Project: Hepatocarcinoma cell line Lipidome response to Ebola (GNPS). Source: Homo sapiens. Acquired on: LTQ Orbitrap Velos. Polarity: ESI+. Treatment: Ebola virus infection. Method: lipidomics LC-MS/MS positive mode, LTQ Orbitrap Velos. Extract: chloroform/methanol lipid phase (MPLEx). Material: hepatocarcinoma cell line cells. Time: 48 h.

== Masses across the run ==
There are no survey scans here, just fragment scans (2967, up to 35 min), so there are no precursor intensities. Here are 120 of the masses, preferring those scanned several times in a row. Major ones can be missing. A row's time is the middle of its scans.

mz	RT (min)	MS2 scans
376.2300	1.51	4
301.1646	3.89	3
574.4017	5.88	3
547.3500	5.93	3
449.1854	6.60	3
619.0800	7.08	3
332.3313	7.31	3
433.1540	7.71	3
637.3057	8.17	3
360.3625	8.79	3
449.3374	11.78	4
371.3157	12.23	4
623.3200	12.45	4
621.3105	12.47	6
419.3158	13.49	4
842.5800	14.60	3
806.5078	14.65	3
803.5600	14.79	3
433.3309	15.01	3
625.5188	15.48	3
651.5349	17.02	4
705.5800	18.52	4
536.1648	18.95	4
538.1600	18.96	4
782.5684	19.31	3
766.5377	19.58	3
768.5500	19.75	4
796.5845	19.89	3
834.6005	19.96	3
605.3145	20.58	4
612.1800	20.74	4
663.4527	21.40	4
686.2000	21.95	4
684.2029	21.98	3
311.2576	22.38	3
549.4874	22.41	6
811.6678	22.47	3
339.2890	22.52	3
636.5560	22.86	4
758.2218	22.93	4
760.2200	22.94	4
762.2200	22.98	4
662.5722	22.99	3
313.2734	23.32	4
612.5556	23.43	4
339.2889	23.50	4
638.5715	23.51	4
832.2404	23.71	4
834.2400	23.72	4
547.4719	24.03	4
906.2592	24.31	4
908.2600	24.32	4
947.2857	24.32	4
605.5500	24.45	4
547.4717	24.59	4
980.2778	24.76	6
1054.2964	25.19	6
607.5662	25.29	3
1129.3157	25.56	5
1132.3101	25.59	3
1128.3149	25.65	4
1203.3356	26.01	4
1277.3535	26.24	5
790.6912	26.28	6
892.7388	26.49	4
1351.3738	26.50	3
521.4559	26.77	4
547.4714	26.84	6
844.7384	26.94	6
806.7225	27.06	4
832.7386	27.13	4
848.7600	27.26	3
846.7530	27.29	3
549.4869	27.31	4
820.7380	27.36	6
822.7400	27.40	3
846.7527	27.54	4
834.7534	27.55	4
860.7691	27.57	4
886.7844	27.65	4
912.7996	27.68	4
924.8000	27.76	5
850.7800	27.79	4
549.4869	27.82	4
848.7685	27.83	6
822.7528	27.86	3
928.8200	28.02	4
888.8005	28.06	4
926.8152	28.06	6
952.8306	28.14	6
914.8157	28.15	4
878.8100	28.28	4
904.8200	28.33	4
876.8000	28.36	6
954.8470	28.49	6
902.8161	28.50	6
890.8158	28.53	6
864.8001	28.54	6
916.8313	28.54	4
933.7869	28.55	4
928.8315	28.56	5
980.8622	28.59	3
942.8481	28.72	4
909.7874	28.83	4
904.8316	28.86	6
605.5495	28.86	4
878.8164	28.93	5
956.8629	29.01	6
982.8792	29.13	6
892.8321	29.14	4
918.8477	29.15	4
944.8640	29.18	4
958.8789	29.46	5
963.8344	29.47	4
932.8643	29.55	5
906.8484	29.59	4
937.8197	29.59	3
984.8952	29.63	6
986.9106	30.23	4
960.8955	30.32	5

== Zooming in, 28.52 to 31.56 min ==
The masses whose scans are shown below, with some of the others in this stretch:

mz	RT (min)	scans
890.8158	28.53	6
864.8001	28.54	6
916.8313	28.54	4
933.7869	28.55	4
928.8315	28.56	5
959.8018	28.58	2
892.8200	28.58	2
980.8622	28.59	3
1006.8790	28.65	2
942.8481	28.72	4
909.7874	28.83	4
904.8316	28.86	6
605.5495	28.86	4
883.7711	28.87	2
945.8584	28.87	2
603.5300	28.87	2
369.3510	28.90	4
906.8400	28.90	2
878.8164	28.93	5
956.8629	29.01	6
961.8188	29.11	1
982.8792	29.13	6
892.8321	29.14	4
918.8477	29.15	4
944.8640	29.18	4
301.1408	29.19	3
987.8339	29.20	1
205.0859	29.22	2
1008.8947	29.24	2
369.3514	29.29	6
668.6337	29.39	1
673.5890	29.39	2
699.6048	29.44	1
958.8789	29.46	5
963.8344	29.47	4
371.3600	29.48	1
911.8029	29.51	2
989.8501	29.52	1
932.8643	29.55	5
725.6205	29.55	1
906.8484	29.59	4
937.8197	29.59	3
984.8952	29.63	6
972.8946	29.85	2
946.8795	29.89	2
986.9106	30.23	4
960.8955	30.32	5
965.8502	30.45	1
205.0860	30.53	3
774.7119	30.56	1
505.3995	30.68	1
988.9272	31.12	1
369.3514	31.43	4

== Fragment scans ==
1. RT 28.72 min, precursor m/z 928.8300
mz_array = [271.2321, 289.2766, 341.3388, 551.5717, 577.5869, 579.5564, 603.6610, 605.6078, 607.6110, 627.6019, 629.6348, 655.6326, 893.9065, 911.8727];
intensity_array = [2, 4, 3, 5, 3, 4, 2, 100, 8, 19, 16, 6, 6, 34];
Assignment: Ion formula probably C59H110NO6+.

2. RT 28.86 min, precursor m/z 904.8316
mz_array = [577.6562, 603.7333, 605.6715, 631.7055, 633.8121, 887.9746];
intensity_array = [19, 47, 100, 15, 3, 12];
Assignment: Ion formula probably C57H110NO6+.

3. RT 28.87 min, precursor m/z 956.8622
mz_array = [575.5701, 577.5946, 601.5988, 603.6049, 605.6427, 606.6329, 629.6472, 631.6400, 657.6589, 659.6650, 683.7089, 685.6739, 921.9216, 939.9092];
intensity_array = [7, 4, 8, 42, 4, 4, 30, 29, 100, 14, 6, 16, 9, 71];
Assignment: Ion formula probably C61H114NO6+.

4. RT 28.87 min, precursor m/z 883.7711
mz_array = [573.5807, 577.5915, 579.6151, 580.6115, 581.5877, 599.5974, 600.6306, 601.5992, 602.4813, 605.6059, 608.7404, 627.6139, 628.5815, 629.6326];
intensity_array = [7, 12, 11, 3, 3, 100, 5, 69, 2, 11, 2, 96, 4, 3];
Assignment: Composition C55H104NaO6+; not identified further. A better scan would help confirm this.

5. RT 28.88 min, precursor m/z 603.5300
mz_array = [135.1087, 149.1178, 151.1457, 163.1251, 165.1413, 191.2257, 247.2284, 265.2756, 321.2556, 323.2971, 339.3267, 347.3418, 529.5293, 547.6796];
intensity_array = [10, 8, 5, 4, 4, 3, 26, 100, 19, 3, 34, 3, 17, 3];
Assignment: Mass differences fit C2H2O3 to 529.5293. Fragments with one fitting formula: 149.1178 C7H17O3+. Ranked ion formulas (unconfirmed): C34H71N2O6+, score 0.28. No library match.

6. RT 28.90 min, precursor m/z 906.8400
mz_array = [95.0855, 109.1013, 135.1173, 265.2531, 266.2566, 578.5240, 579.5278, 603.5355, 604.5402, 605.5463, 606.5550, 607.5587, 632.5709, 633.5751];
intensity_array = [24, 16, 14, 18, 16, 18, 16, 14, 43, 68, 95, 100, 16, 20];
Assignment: Ion formula probably C57H110NO6+. What was isolated is the M+2 isotope of that ion.

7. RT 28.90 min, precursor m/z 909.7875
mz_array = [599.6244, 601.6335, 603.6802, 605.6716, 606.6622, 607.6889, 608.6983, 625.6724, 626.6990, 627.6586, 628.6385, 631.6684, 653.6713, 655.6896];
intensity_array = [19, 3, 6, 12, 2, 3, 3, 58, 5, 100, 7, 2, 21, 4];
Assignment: Composition C57H106NaO6+; not identified further. A better scan would help confirm this.

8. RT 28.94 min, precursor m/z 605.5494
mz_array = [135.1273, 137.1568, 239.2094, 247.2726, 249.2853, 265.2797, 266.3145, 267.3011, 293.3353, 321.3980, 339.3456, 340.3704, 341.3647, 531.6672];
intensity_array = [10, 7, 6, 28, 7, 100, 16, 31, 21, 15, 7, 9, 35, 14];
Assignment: Ion formula probably C39H73O4+. A better scan would help confirm this.

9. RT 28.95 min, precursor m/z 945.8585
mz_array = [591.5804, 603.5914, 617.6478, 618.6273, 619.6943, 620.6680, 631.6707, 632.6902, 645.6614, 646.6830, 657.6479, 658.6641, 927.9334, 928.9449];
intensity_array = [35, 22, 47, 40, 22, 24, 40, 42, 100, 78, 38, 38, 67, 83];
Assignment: Ion formula probably C59H113N2O6+. Another ion of the same compound would help confirm this.

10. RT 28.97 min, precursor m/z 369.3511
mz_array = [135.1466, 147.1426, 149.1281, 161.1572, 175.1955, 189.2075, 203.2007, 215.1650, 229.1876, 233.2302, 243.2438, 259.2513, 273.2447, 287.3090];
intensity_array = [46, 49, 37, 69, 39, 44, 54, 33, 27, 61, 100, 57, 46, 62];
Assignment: Ion formula probably C27H45+. A better scan would help confirm this. Much of the strong signal is not assigned to this ion.

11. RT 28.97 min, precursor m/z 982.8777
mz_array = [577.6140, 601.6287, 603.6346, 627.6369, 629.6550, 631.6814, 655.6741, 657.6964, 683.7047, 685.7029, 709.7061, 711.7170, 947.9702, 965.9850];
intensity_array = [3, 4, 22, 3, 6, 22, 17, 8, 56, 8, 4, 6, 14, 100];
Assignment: Ion formula probably C63H116NO6+.

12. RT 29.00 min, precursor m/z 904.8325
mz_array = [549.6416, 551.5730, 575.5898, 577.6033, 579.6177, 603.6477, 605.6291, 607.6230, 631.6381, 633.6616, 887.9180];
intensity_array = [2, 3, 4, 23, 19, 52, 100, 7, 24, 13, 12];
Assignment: Composition C57H110NO6+; not identified further. A better scan would help confirm this.

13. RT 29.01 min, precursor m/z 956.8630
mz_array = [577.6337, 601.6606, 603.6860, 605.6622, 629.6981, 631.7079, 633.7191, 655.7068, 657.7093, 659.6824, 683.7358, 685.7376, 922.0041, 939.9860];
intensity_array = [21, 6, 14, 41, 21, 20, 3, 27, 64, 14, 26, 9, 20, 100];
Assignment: Ion formula probably C61H114NO6+.

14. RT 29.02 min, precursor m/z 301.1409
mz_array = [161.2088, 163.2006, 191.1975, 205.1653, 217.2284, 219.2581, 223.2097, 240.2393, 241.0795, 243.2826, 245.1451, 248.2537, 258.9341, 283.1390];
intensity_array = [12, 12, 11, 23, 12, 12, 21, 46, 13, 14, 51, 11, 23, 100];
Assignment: Composition C16H22NaO4+; not identified further. Another ion of the same compound would help confirm this. Much of the strong signal is not assigned to this ion.

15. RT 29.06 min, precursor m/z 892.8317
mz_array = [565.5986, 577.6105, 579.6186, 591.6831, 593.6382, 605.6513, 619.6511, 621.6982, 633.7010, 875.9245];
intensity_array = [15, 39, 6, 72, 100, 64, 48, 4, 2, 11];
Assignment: Ion formula probably C56H110NO6+.

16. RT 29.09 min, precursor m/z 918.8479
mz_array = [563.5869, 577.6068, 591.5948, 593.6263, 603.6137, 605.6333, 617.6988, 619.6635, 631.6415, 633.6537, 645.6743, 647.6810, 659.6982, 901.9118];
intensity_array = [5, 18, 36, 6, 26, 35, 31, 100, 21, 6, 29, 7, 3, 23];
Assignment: Ion formula probably C58H112NO6+. Likely class: Glycerolipids.
Assigned peaks: 633.6537: C43H85O2+; 631.6415: C43H83O2+; 617.6988: C44H89+; 593.6263: C40H81O2+

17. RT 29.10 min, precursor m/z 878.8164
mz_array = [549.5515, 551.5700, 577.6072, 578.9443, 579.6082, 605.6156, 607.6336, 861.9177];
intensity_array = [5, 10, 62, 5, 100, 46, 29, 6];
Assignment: Ion formula probably C55H108NO6+. A better scan would help confirm this.

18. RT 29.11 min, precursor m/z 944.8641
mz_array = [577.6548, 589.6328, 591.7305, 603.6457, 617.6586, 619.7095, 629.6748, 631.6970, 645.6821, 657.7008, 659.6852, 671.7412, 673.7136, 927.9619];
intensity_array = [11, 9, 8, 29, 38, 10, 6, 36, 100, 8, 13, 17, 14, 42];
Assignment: Ion formula probably C60H114NO6+.
Assigned peaks: 671.7412: C48H95+; 619.7095: C44H91+; 617.6586: C43H85O+; 603.6457: C42H83O+

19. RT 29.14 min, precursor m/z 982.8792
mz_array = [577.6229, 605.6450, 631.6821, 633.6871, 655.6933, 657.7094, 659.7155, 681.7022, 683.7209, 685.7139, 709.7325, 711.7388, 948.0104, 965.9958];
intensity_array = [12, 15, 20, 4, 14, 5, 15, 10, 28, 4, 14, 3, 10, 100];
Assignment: Ion formula probably C63H116NO6+.

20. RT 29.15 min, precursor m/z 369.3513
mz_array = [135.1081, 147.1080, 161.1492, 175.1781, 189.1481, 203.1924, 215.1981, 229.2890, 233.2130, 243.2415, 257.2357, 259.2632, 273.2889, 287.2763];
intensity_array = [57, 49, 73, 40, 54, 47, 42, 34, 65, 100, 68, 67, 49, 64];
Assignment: Composition C27H45+; not identified further. A better scan would help confirm this. Much of the strong signal is not assigned to this ion.

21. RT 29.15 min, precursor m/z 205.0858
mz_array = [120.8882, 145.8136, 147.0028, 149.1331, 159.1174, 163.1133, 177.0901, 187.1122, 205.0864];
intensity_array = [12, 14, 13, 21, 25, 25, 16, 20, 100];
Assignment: Ion formula probably C12H13O3+. A better scan would help confirm this.

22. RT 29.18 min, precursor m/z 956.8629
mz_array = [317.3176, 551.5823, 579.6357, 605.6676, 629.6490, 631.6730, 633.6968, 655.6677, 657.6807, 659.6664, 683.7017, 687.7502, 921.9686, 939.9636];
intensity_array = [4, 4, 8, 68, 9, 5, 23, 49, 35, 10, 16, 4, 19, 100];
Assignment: Ion formula probably C61H114NO6+.

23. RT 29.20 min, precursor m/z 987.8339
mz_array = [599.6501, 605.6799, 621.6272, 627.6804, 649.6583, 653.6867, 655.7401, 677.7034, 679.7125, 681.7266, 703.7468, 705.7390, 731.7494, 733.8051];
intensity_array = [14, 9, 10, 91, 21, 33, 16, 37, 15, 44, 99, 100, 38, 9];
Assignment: Composition C63H112NaO6+; not identified further. Another ion of the same compound would help confirm this.

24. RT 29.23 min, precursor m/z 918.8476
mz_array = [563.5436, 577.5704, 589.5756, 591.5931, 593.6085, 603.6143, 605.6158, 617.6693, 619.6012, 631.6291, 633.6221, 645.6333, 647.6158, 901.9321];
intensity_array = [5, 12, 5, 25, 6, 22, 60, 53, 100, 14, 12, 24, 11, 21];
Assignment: Composition C58H112NO6+; not identified further.

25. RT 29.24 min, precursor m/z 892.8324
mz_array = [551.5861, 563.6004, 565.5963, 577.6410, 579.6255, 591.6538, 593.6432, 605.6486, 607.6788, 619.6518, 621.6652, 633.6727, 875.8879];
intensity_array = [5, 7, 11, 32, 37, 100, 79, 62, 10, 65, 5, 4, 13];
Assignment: Ion formula probably C56H110NO6+. A better scan would help confirm this.

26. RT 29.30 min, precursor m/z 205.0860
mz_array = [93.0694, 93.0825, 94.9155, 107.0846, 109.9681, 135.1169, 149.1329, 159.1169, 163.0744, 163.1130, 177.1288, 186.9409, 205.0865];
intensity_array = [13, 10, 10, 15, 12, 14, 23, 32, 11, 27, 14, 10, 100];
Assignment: Ion formula probably C12H13O3+. A better scan would help confirm this.

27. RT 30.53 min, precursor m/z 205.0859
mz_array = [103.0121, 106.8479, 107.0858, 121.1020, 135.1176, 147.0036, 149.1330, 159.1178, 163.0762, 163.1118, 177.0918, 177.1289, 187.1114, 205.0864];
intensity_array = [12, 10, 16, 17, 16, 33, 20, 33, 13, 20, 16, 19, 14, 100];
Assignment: Ion formula probably C12H13O3+. A better scan would help confirm this.

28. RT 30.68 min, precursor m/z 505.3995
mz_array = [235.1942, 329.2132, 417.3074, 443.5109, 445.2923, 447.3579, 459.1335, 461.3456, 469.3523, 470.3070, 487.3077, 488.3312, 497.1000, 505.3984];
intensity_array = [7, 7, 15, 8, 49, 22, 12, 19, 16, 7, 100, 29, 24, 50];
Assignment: Ion formula probably C30H53N2O4+. A better scan would help confirm this. Much of the strong signal is not assigned to this ion.

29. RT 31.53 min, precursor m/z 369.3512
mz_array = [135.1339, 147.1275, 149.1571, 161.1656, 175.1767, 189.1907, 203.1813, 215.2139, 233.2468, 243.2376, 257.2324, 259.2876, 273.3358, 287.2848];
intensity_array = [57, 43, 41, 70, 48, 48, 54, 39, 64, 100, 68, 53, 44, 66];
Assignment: Composition C27H45+; not identified further. A better scan would help confirm this. Much of the strong signal is not assigned to this ion.

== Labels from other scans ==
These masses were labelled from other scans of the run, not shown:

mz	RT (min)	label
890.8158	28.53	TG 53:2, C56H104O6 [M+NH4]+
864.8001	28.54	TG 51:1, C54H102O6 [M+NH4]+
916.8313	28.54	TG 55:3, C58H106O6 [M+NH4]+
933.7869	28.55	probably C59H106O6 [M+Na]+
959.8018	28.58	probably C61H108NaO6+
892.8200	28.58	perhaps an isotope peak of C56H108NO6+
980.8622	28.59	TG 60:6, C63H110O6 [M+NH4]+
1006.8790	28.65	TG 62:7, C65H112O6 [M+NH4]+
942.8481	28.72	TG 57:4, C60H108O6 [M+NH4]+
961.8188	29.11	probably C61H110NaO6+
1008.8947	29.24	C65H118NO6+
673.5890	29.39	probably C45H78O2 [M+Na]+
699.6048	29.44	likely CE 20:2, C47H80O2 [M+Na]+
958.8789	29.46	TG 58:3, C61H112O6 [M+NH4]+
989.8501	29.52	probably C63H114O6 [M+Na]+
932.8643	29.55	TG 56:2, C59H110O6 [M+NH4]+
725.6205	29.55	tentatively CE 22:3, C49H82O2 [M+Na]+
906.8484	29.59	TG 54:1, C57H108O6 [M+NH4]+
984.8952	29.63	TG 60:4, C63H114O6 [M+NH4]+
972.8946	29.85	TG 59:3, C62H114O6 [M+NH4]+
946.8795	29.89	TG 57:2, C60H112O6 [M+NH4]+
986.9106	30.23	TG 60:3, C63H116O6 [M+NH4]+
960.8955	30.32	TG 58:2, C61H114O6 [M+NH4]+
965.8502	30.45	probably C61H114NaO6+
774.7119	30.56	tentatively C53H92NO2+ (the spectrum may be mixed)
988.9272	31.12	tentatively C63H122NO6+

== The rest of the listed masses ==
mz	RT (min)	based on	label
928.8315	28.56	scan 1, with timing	probably [M+NH4]+ of the molecule that gives 933.7869 (C59H106O6)
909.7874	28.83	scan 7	probably C57H106NaO6+
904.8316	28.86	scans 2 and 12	tentatively C57H110NO6+
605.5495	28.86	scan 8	tentatively C39H73O4+
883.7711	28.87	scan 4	probably C55H104NaO6+
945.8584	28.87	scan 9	tentatively C59H113N2O6+
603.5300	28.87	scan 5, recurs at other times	no label (perhaps background, or a peak's tail)
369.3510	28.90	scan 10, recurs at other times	tentatively C27H45+ (the spectrum may be mixed) (perhaps background, or a peak's tail)
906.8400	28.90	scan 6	perhaps an isotope peak of C57H110NO6+
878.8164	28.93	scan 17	tentatively C55H108NO6+
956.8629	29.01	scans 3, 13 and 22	tentatively C61H114NO6+
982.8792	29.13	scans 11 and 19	tentatively C63H116NO6+
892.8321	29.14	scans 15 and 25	tentatively C56H110NO6+
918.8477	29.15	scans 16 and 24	tentatively C58H112NO6+
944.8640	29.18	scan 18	tentatively C60H114NO6+
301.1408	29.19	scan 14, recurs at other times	probably C16H22NaO4+ (the spectrum may be mixed) (perhaps background, or a peak's tail)
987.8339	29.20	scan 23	probably C63H112NaO6+
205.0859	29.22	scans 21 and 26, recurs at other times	tentatively C12H13O3+ (perhaps background, or a peak's tail)
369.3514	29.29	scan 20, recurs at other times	probably C27H45+ (the spectrum may be mixed) (perhaps background, or a peak's tail)
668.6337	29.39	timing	probably [M+NH4]+ of the molecule that gives 673.5890 (C45H78O2)
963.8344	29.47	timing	probably [M+Na]+ of the molecule that gives 958.8789 (TG 58:3)
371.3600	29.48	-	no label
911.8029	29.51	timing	probably [M+Na]+ of the molecule that gives 906.8484 (TG 54:1)
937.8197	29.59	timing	probably [M+Na]+ of the molecule that gives 932.8643 (TG 56:2)
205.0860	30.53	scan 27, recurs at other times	tentatively C12H13O3+ (perhaps background, or a peak's tail)
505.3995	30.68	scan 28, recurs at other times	tentatively C30H53N2O4+ (the spectrum may be mixed) (perhaps background, or a peak's tail)
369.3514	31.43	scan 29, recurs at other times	probably C27H45+ (the spectrum may be mixed) (perhaps background, or a peak's tail)

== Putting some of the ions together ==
- At 28.55 min, 2 masses probably come from one molecule, C59H106O6: 933.7869 [M+Na]+ and 928.8315 [M+NH4]+.
- At 29.39 min, 2 masses probably come from one molecule, C45H78O2: 673.5890 [M+Na]+ and 668.6337 [M+NH4]+.
- At 29.46 min, 2 masses probably come from one molecule, TG 58:3 (C61H112O6): 958.8789 [M+NH4]+ and 963.8344 [M+Na]+.
- At 29.55 min, 2 masses probably come from one molecule, TG 56:2 (C59H110O6): 932.8643 [M+NH4]+ and 937.8197 [M+Na]+.
- At 29.59 min, 2 masses probably come from one molecule, TG 54:1 (C57H108O6): 906.8484 [M+NH4]+ and 911.8029 [M+Na]+.